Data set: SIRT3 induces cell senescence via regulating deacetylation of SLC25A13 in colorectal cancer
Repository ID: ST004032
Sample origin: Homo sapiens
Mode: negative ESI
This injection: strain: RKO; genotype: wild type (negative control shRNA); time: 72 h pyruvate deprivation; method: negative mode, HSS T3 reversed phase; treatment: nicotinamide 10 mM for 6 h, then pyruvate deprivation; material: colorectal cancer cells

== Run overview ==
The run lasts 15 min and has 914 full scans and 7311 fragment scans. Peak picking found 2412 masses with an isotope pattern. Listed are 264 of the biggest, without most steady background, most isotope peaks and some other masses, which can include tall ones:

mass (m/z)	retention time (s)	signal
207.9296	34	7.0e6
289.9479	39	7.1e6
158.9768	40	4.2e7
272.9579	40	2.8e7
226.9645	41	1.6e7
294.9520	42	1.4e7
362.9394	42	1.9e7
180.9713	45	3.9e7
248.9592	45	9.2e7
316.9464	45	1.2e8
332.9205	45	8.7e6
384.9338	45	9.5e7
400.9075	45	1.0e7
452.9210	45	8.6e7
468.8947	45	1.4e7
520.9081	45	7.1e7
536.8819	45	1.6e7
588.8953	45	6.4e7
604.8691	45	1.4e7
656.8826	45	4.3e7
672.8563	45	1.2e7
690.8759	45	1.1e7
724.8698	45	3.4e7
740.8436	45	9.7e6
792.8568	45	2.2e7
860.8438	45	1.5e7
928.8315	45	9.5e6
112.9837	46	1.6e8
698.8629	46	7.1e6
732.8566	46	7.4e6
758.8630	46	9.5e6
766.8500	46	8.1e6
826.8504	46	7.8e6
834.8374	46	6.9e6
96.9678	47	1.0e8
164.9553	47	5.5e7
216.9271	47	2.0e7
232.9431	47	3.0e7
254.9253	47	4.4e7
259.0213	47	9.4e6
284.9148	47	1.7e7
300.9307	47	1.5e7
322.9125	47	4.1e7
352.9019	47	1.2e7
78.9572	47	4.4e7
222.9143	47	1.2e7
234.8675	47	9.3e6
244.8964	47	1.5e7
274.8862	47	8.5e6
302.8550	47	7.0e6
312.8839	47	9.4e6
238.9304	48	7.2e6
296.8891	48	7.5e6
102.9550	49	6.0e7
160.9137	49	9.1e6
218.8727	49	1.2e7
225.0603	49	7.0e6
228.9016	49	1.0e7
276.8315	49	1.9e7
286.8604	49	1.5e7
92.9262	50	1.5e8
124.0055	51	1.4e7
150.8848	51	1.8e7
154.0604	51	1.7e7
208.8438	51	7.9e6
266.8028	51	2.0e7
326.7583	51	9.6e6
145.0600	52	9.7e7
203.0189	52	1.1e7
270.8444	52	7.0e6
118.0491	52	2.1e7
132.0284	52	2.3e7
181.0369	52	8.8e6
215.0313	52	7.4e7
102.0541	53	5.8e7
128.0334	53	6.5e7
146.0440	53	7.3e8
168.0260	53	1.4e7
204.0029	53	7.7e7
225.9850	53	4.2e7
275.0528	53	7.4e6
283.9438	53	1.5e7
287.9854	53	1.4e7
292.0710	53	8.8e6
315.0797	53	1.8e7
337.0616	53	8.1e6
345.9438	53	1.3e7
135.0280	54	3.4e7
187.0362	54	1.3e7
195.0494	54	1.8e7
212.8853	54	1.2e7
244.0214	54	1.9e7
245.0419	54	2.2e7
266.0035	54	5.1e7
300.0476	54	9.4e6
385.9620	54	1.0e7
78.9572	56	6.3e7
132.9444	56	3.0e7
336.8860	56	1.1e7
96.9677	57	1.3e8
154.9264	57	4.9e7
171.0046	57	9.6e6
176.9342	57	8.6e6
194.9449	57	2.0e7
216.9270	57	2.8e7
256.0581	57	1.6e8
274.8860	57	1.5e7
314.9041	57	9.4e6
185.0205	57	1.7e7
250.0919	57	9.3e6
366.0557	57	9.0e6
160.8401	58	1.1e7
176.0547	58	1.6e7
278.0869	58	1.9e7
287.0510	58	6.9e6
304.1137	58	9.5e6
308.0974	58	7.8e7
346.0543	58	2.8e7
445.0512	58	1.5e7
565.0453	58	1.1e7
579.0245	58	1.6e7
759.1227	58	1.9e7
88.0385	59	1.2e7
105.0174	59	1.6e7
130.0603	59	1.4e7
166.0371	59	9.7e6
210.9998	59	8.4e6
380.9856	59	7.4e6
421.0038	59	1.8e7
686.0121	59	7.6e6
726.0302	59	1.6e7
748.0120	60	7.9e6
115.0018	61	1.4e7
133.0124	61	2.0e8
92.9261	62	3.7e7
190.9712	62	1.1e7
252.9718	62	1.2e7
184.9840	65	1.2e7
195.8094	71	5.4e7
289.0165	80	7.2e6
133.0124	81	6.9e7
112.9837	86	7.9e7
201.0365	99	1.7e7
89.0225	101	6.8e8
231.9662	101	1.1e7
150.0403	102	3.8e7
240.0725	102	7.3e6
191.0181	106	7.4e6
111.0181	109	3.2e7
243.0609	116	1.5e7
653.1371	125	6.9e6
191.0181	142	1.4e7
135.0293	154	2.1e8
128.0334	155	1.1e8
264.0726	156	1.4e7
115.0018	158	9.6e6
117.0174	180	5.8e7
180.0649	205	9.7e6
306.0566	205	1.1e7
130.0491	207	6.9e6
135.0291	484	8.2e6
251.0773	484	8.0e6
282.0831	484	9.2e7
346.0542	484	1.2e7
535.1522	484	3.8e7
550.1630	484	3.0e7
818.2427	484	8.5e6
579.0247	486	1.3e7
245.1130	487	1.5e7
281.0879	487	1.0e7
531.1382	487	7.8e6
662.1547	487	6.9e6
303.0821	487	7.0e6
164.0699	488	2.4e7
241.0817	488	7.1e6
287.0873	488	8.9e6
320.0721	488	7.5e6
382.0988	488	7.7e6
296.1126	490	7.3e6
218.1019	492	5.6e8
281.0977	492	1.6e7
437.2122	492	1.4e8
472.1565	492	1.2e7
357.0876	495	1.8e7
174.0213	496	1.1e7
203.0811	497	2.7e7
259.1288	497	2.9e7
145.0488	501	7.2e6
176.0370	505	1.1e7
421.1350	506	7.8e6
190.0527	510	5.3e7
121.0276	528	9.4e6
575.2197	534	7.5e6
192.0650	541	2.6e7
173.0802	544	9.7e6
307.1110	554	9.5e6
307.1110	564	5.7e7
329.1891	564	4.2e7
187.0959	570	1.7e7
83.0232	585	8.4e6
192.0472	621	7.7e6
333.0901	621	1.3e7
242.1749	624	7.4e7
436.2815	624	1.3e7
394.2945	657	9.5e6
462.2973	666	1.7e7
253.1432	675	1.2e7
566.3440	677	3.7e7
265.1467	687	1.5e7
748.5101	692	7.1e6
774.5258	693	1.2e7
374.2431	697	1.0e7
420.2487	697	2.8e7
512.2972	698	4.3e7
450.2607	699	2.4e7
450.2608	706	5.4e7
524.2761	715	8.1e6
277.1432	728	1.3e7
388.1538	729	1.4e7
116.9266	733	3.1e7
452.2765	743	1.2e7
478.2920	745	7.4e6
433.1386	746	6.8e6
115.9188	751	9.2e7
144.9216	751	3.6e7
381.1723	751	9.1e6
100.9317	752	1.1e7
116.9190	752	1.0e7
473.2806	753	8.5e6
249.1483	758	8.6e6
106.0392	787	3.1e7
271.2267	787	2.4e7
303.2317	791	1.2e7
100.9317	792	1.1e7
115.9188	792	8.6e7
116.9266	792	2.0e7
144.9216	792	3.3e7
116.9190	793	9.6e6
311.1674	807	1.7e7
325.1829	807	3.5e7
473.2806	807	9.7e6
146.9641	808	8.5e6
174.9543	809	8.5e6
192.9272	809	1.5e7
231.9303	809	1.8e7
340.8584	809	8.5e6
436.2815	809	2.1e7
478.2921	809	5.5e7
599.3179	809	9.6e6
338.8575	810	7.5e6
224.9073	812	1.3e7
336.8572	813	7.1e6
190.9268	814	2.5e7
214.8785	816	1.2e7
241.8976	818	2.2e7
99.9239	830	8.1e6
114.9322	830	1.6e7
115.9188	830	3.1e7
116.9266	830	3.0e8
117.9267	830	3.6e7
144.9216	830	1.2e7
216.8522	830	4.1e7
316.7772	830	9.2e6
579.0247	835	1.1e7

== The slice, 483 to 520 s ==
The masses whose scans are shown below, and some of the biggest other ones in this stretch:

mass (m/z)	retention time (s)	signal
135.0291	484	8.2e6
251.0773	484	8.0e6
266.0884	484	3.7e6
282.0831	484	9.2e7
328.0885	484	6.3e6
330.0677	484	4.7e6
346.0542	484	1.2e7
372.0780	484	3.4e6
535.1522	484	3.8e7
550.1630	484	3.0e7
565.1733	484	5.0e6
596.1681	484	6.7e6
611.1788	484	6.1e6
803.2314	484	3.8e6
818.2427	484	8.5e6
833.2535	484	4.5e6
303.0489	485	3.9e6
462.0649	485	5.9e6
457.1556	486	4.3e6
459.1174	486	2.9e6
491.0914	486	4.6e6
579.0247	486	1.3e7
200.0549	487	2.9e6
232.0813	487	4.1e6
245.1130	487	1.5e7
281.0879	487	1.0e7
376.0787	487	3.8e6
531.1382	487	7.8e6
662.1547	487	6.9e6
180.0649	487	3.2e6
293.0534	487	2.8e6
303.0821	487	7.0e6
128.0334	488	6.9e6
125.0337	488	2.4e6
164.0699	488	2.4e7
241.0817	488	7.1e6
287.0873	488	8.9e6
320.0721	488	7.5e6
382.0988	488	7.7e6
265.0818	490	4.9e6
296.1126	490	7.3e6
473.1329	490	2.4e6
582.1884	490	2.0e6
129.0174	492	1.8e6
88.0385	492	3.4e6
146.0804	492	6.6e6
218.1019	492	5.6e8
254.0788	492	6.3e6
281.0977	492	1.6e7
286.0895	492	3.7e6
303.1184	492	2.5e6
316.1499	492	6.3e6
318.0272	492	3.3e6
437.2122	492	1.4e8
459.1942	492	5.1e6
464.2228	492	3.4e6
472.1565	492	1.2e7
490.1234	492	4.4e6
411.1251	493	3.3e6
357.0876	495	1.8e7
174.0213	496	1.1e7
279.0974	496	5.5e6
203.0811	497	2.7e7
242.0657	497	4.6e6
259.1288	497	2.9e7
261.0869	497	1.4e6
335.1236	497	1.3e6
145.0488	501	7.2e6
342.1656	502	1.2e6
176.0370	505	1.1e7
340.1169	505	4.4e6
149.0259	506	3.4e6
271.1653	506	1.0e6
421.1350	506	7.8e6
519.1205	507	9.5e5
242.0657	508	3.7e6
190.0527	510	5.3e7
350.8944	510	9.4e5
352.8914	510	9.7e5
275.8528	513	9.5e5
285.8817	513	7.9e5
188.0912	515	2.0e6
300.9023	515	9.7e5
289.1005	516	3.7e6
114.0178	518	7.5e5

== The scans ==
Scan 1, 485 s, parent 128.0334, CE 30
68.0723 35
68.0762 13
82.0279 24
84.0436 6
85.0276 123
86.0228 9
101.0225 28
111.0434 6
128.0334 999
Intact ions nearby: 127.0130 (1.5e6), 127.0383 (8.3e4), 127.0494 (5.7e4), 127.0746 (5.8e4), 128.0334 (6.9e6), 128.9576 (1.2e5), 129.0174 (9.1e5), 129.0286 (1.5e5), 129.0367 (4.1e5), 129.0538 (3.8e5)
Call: Neutral losses: HCN to 101.0225, HNCO to 85.0276, CH2O2 to 82.0279.

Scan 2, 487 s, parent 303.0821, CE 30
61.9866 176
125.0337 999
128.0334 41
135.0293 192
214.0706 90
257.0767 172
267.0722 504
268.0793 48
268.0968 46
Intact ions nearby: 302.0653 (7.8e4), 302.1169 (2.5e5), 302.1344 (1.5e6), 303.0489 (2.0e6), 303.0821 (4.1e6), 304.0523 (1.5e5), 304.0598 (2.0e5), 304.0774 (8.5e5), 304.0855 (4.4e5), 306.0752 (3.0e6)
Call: The ion is C11H15N2O8-.

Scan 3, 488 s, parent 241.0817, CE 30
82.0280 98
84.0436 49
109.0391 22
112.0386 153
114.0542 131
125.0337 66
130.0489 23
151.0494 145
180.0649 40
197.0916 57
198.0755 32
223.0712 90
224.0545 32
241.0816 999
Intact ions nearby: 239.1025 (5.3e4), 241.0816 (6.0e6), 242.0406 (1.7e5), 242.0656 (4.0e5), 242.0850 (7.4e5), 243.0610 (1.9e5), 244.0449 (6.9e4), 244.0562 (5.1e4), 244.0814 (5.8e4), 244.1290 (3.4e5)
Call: Likely formula C10H14N2O5 ([M-H]-, ion C10H13N2O5-).

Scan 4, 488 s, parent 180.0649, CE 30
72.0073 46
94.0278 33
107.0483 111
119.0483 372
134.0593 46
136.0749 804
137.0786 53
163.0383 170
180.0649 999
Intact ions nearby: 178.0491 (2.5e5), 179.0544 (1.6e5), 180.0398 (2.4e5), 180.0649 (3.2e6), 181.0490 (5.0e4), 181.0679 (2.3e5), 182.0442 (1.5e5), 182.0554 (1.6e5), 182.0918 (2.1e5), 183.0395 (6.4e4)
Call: Comes out with scan 3, which has this ion among its fragments, so it may be a piece broken off in the ion source. Going by this scan only: Neutral losses: NH3 to 163.0383, CO2 to 136.0749.

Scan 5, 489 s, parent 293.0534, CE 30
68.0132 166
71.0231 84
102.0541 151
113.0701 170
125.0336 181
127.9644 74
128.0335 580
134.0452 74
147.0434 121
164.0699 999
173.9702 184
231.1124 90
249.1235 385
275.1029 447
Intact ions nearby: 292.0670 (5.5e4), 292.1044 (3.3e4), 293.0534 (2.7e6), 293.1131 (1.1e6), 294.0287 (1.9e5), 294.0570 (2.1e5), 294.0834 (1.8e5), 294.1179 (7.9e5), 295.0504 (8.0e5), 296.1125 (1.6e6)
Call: Appears at about the same time as scan 2, and the two masses fit one molecule, C10H14N2O6, as [M+HCOO]- there and [M+Cl]- here. The ion is then C10H14ClN2O6-.

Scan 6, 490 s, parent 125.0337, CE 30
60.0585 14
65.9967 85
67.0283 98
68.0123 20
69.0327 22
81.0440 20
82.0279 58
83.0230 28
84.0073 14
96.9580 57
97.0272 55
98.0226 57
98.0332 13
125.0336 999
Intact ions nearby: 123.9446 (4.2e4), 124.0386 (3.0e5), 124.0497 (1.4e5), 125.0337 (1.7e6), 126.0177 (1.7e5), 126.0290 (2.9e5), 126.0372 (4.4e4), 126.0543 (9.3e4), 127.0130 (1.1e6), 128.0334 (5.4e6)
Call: Neutral losses: HCN to 98.0226, C2H2O to 83.0230, HNCO to 82.0279, CO2 to 81.0440.

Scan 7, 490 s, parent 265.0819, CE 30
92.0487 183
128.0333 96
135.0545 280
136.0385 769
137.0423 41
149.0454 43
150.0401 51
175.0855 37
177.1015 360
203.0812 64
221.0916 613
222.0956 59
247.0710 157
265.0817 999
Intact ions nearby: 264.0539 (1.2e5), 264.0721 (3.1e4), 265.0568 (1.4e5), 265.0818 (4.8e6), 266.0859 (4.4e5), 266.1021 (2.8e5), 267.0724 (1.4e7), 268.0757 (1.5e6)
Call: The ion is C12H13N2O5-. This scan alone may not settle the call.

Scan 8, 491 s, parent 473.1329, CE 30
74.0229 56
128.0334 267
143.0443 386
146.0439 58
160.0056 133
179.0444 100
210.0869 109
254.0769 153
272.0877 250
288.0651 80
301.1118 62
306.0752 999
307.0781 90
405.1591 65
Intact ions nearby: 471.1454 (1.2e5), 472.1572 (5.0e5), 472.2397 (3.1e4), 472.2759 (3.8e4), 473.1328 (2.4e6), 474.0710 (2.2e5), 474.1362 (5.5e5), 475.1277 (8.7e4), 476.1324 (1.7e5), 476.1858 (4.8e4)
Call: Best ion formula, uncertain: C18H25N4O9S-. Likely class: Carboxylic acids and derivatives.
Peak assignments:
- 143.0443 C5H7N2O3-
- 160.0056 C5H6NO3S-
- 179.0444 C8H7N2O3-
- 210.0869 C9H12N3O3-
- 254.0769 C10H12N3O5-
- 272.0877 C10H14N3O6-
- 301.1118 C15H17N4OS-
- 306.0752 C10H16N3O6S-

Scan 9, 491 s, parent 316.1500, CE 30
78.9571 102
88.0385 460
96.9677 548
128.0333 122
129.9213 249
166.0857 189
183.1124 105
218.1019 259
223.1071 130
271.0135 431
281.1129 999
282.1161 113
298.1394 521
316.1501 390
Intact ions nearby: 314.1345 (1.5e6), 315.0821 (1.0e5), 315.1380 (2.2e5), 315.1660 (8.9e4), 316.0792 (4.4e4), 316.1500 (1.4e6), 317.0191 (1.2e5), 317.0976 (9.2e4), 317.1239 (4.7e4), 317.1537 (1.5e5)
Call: Likely formula C13H23N3O6 ([M-H]-, ion C13H22N3O6-). Likely class: Polypeptides. This scan alone may not settle the call.
Peak assignments:
- 166.0857 C9H12NO2-
- 183.1124 C9H15N2O2-
- 218.1019 C9H16NO5- (loss of C4H6N2O)
- 223.1071 C11H15N2O3- (loss of C2H7NO3)
- 281.1129 C13H17N2O5- (loss of H2O + NH3)
- 298.1394 C13H20N3O5- (loss of H2O)
- 316.1501 precursor

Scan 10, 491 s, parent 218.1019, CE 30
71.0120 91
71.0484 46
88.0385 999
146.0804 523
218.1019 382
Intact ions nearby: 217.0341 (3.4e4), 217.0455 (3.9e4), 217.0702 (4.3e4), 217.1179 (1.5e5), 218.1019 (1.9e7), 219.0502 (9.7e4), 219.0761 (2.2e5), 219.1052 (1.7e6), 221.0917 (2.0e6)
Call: The ion is C9H16NO5-.

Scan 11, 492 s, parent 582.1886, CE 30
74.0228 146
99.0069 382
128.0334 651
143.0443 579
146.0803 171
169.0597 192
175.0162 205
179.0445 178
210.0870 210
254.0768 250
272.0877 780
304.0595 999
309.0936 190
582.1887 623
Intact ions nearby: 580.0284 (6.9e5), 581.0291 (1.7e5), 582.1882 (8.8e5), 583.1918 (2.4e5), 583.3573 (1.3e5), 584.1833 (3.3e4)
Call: Likely formula C21H37N5O10S2 ([M-H]-, ion C21H36N5O10S2-).
Peak assignments:
- 169.0597 C5H7N5O2-•
- 179.0445 C8H7N2O3-
- 210.0870 C9H12N3O3-
- 582.1887 precursor

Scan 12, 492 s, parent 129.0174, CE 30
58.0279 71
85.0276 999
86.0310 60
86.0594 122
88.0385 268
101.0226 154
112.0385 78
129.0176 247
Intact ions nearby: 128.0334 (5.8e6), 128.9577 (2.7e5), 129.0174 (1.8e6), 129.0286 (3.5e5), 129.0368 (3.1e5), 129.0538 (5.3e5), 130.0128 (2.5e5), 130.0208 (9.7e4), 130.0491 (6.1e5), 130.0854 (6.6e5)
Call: Neutral losses: CO to 101.0226, CO2 to 85.0276.

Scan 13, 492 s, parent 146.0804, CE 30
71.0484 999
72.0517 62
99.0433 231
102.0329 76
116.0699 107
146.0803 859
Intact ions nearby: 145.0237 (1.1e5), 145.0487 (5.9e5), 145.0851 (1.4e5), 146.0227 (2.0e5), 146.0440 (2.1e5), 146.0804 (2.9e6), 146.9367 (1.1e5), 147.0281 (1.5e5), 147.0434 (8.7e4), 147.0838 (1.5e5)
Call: Appears at about the same time as scan 10, whose fragments include this mass, so it may be a piece formed before the scan. From this scan alone: Neutral losses: CH2O to 116.0699, C2H5NO2 to 71.0484.

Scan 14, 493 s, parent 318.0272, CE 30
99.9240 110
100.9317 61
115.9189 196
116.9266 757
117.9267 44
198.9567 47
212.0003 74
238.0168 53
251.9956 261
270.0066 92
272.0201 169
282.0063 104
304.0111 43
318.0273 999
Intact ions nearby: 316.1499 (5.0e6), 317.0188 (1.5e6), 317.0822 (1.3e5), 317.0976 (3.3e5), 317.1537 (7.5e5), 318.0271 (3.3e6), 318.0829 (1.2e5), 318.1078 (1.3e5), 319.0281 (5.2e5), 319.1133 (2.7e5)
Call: Likely inorganic or metal-containing ion.

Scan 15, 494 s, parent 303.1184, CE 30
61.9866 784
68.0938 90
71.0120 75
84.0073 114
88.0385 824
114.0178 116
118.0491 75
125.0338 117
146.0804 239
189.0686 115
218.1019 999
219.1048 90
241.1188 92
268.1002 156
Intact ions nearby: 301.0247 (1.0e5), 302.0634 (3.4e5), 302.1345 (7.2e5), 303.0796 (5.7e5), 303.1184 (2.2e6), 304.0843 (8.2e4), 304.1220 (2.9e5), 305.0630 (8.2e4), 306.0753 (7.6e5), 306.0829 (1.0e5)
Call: Best ion formula, uncertain: C12H19N2O7-.

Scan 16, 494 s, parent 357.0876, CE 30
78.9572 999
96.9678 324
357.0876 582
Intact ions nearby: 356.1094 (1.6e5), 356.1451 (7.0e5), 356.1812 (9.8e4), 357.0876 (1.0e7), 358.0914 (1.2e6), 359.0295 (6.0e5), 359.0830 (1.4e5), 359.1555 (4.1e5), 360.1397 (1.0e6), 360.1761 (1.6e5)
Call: The ion is C11H22N2O7PS-. This scan alone may not settle the call. Some main peaks are unassigned, so the spectrum may be mixed.

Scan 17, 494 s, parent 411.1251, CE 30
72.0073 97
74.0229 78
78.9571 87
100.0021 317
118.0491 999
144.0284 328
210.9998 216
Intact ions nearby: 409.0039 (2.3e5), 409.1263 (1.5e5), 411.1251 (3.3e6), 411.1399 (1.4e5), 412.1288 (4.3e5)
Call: Likely N6-Threonylcarbamoyladenosine, CC(O)C(NC(=O)Nc1ncnc2c1ncn2C1OC(CO)C(O)C1O)C(=O)O (C15H20N6O8, [M-H]-).
Structure candidates for C15H20N6O8 [M-H]-, most likely first:
- N6-Threonylcarbamoyladenosine, CC(O)C(NC(=O)Nc1ncnc2c1ncn2C1OC(CO)C(O)C1O)C(=O)O, p=0.85
- other, p=0.15

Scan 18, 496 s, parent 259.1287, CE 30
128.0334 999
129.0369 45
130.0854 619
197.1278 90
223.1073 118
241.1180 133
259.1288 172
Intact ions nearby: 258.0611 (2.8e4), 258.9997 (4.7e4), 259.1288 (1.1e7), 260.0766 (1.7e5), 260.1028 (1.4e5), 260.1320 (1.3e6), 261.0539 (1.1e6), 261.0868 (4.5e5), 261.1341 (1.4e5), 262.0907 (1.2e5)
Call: The ion is C11H19N2O5-. This scan alone may not settle the call.

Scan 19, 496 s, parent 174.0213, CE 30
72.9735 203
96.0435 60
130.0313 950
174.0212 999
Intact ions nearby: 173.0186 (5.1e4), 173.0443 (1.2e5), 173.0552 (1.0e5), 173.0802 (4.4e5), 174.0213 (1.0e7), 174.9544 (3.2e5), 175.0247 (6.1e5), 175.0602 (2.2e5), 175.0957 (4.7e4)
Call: Best ion formula, uncertain: C6H8NO3S-.

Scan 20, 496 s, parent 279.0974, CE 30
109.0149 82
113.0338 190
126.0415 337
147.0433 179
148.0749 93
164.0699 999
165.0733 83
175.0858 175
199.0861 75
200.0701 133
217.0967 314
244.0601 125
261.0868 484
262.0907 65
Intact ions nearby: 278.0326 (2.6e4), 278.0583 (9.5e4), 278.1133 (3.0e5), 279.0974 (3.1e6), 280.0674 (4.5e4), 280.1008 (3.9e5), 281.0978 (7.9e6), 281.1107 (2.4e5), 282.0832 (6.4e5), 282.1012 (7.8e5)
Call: Neutral formula C13H16N2O5 ([M-H]-); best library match Asp-Phe, SMILES NC(CC(=O)O)C(=O)NC(Cc1ccccc1)C(=O)O. Belongs to Carboxylic acids and derivatives.
Peak assignments:
- 147.0433 C9H7O2-
- 148.0749 C9H10NO-
- 164.0699 C9H10NO2-
- 175.0858 C10H11N2O-
- 199.0861 C12H11N2O- (loss of CH4O4)
- 200.0701 C12H10NO2- (loss of CH5NO3)
- 217.0967 C12H13N2O2- (loss of CH2O3)
- 244.0601 C13H10NO4- (loss of H2O + NH3)
- 261.0868 C13H13N2O4- (loss of H2O)

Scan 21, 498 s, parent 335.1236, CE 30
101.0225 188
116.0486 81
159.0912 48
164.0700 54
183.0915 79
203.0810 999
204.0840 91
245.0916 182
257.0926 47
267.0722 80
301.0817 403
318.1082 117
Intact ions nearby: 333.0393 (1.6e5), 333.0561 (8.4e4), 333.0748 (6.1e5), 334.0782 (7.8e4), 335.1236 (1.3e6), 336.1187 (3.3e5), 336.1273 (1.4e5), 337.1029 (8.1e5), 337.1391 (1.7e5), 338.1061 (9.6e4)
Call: Best ion formula, uncertain: C16H19N2O6-.
Peak assignments:
- 159.0912 C10H11N2-
- 164.0700 C9H10NO2-
- 183.0915 C12H11N2-
- 203.0810 C11H11N2O2-
- 245.0916 C13H13N2O3- (loss of C3H6O3)
- 301.0817 C15H13N2O5-

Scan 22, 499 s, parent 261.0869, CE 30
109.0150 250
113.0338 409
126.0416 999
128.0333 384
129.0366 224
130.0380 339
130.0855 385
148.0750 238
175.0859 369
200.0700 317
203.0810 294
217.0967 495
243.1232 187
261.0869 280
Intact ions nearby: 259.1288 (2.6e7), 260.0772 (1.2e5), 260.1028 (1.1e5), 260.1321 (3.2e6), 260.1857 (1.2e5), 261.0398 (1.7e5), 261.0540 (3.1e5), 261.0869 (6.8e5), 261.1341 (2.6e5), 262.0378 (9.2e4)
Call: Appears at about the same time as scan 20, and together they fit one molecule, C13H16N2O5, as [M-H]- there and [M-H-H2O]- here. The ion is then C13H13N2O4-.

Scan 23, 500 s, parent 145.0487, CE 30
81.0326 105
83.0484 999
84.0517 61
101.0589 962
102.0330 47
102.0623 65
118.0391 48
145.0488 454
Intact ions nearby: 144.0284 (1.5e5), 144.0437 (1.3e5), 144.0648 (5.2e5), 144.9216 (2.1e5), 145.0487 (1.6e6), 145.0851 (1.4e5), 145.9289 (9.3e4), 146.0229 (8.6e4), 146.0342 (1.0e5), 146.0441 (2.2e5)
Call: Neutral losses: CO2 to 101.0589, CH2O2 + H2O to 81.0326.

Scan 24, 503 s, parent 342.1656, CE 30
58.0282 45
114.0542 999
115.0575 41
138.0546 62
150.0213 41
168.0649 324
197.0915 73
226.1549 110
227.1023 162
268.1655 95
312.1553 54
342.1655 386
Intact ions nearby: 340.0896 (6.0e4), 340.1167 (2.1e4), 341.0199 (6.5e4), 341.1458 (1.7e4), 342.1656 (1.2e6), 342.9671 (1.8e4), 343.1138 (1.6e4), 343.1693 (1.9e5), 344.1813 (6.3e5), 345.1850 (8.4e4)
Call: Likely formula C15H25N3O6 ([M-H]-, ion C15H24N3O6-).

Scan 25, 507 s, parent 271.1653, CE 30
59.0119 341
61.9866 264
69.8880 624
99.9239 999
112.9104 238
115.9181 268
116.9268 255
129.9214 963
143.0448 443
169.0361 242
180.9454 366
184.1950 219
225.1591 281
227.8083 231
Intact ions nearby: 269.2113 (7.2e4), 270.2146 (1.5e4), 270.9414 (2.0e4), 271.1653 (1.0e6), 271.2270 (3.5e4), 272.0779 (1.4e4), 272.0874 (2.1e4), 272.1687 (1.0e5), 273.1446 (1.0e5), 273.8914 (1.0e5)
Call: Neutral losses: CH2O2 to 225.1591.

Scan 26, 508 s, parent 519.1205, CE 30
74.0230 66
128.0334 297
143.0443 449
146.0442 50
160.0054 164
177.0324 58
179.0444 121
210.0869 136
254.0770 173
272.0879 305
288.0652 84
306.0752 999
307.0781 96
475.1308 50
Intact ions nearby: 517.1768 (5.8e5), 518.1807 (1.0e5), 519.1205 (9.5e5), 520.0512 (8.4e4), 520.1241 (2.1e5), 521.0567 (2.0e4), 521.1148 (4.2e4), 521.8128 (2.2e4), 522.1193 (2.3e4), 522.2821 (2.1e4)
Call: Likely formula C19H28N4O9S2 ([M-H]-, ion C19H27N4O9S2-). Likely class: Carboxylic acids and derivatives.
Peak assignments:
- 143.0443 C5H7N2O3-
- 146.0442 C5H8NO4-
- 160.0054 C5H6NO3S-
- 177.0324 C5H9N2O3S-
- 179.0444 C8H7N2O3-
- 210.0869 C9H12N3O3-
- 288.0652 C18H10NO3-
- 475.1308 C18H27N4O7S2- (loss of CO2)

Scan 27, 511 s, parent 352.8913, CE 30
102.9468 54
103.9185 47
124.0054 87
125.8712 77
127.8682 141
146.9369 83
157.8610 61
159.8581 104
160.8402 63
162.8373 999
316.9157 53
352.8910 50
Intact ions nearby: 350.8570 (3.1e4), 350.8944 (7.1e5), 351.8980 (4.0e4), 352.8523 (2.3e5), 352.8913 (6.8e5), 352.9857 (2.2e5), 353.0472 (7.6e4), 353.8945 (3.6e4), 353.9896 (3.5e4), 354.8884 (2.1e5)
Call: Likely inorganic or metal-containing ion.

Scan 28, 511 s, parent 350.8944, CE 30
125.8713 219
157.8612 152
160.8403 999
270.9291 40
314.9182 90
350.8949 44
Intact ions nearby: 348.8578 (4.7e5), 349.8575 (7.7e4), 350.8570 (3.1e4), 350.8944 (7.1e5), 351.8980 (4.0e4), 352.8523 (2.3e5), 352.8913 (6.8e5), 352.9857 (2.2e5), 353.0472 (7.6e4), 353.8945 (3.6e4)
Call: Likely inorganic or metal-containing ion.

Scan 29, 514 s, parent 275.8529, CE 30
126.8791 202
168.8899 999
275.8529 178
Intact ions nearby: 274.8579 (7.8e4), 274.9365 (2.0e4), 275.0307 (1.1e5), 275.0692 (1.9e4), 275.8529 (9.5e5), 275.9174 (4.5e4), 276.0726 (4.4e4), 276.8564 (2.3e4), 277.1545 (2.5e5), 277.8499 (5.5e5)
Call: Likely inorganic or metal-containing ion.

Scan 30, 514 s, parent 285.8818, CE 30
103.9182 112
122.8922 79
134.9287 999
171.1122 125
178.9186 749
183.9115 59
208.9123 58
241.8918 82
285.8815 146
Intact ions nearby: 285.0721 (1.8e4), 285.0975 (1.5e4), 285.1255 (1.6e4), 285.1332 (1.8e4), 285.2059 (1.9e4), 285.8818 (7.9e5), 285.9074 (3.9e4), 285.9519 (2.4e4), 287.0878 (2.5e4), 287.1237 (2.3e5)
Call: Likely inorganic or metal-containing ion.

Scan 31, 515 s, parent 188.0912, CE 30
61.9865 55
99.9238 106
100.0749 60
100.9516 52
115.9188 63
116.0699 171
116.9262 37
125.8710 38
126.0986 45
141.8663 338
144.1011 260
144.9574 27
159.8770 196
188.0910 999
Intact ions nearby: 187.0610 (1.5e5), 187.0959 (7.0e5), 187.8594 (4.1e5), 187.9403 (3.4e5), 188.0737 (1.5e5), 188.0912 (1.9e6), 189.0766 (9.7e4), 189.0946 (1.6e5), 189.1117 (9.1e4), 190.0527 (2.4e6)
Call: Best ion formula, uncertain: C8H14NO4-. This scan alone may not settle the call.

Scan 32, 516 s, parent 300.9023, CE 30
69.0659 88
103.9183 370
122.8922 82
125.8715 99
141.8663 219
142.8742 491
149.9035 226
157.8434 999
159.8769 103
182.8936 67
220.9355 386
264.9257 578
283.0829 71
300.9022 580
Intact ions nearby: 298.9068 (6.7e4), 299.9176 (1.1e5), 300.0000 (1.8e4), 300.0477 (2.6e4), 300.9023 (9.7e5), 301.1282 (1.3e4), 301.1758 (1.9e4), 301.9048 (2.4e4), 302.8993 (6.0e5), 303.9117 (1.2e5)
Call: Likely inorganic or metal-containing ion.

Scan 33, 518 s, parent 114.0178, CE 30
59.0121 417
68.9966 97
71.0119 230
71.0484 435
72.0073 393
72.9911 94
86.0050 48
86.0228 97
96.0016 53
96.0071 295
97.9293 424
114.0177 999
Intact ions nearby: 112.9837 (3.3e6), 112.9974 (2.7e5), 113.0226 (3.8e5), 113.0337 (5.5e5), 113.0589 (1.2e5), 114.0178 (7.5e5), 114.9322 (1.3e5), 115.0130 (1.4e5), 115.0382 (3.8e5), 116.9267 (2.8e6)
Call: Neutral losses: H2O to 96.0071, C2H2O to 72.0073, HNCO to 71.0119, CH3NO to 68.9966.

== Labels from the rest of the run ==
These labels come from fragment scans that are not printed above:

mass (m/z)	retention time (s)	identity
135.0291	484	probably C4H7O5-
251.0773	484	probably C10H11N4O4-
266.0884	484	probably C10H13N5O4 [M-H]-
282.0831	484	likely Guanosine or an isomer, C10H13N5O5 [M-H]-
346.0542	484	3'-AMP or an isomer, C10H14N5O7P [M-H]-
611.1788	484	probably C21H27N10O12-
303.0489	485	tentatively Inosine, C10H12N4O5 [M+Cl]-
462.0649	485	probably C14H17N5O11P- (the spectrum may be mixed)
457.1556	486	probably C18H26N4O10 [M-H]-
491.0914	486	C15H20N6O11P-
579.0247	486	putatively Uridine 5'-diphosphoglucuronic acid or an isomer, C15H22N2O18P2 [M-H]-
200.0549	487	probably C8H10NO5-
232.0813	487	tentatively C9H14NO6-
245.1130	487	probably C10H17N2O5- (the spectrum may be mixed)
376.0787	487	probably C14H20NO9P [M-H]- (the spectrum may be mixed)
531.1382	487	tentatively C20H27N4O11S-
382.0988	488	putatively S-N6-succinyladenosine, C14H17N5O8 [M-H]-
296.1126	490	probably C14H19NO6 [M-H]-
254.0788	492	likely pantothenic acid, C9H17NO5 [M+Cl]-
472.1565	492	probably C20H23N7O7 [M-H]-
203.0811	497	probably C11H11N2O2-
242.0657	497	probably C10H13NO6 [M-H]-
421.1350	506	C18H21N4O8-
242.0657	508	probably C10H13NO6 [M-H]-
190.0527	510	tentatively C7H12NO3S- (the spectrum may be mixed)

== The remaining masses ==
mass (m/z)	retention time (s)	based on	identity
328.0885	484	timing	probably [M+HCOO]- of the molecule that gives 282.0831 (likely Guanosine or an isomer)
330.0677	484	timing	probably [M+NO3]- of the molecule that gives 303.0489 (tentatively Inosine)
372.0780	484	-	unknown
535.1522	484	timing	probably [2M-H]- of the molecule that gives 303.0489 (tentatively Inosine)
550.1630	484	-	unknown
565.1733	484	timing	probably [2M-H]- of the molecule that gives 282.0831 (likely Guanosine or an isomer)
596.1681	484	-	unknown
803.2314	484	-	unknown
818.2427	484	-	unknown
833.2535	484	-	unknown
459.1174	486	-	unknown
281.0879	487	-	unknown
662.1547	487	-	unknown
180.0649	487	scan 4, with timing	probably an in-source fragment of the molecule that gives 241.0817 (C10H14N2O5)
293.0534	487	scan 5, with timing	probably [M+Cl]- of the molecule that gives 303.0821 (C10H14N2O6)
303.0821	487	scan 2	probably C11H15N2O8-, which with 293.0534 and 320.0721 fits [M+HCOO]- of C10H14N2O6
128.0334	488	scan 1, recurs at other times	unknown (perhaps background, or a peak's tail)
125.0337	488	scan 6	unknown
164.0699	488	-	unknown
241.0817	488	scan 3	probably C10H14N2O5 [M-H]-
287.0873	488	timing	probably [M+HCOO]- of the molecule that gives 241.0817 (C10H14N2O5)
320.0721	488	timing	probably [M+NO3]- of the molecule that gives 303.0821 (C10H14N2O6)
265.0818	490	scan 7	probably C12H13N2O5-
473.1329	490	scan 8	tentatively C18H25N4O9S-
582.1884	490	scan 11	probably C21H37N5O10S2 [M-H]-
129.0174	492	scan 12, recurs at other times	unknown (perhaps background, or a peak's tail)
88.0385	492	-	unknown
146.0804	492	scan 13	unknown
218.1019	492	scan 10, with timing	probably [M-H]- of the molecule that gives 254.0788 (likely pantothenic acid)
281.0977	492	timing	probably [M+NO3]- of the molecule that gives 254.0788 (likely pantothenic acid)
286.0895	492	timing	probably [M-H+HCOONa]- of the molecule that gives 254.0788 (likely pantothenic acid)
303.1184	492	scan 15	tentatively C12H19N2O7-
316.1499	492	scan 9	probably C13H23N3O6 [M-H]-
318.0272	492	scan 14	probably an inorganic or metal-containing ion
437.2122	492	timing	probably [2M-H]- of the molecule that gives 254.0788 (likely pantothenic acid)
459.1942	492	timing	probably [2M+Na-2H]- of the molecule that gives 254.0788 (likely pantothenic acid)
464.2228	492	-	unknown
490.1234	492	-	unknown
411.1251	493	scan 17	likely N6-Threonylcarbamoyladenosine, C15H20N6O8 [M-H]-
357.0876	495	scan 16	probably C11H22N2O7PS- (the spectrum may be mixed)
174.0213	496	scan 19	tentatively C6H8NO3S-
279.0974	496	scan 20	putatively Asp-Phe, C13H16N2O5 [M-H]-
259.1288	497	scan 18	probably C11H19N2O5-
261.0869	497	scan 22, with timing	probably [M-H-H2O]- of the molecule that gives 279.0974 (putatively Asp-Phe)
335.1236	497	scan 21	tentatively C16H19N2O6-
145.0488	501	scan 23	unknown
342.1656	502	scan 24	probably C15H25N3O6 [M-H]-
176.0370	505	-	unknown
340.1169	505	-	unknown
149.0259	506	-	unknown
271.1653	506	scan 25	unknown
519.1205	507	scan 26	probably C19H28N4O9S2 [M-H]-
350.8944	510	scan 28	probably an inorganic or metal-containing ion
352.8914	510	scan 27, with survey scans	probably an isotope peak of 350.8944
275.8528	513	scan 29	probably an inorganic or metal-containing ion
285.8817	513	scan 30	probably an inorganic or metal-containing ion
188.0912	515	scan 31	tentatively C8H14NO4-
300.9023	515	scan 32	probably an inorganic or metal-containing ion
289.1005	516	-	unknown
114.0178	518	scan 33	unknown

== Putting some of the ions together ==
- At 484 s, 3 masses probably come from one molecule, likely Guanosine or an isomer (C10H13N5O5): 282.0831 [M-H]-, 328.0885 [M+HCOO]- and 565.1733 [2M-H]-.
- At 485 s, 3 masses probably come from one molecule, tentatively Inosine (C10H12N4O5): 303.0489 [M+Cl]-, 330.0677 [M+NO3]- and 535.1522 [2M-H]-.
- At 487 s, 3 masses probably come from one molecule, C10H14N2O6: 303.0821 [M+HCOO]-, 293.0534 [M+Cl]- and 320.0721 [M+NO3]-.
- At 488 s, 3 masses probably come from one molecule, C10H14N2O5: 241.0817 [M-H]-, 287.0873 [M+HCOO]- and 180.0649 fragment.
- At 492 s, 6 masses probably come from one molecule, likely pantothenic acid (C9H17NO5): 254.0788 [M+Cl]-, 218.1019 [M-H]-, 281.0977 [M+NO3]-, 286.0895 [M-H+HCOONa]-, 437.2122 [2M-H]- and 459.1942 [2M+Na-2H]-.
- At 496 s, 2 masses probably come from one molecule, putatively Asp-Phe (C13H16N2O5): 279.0974 [M-H]- and 261.0869 [M-H-H2O]-.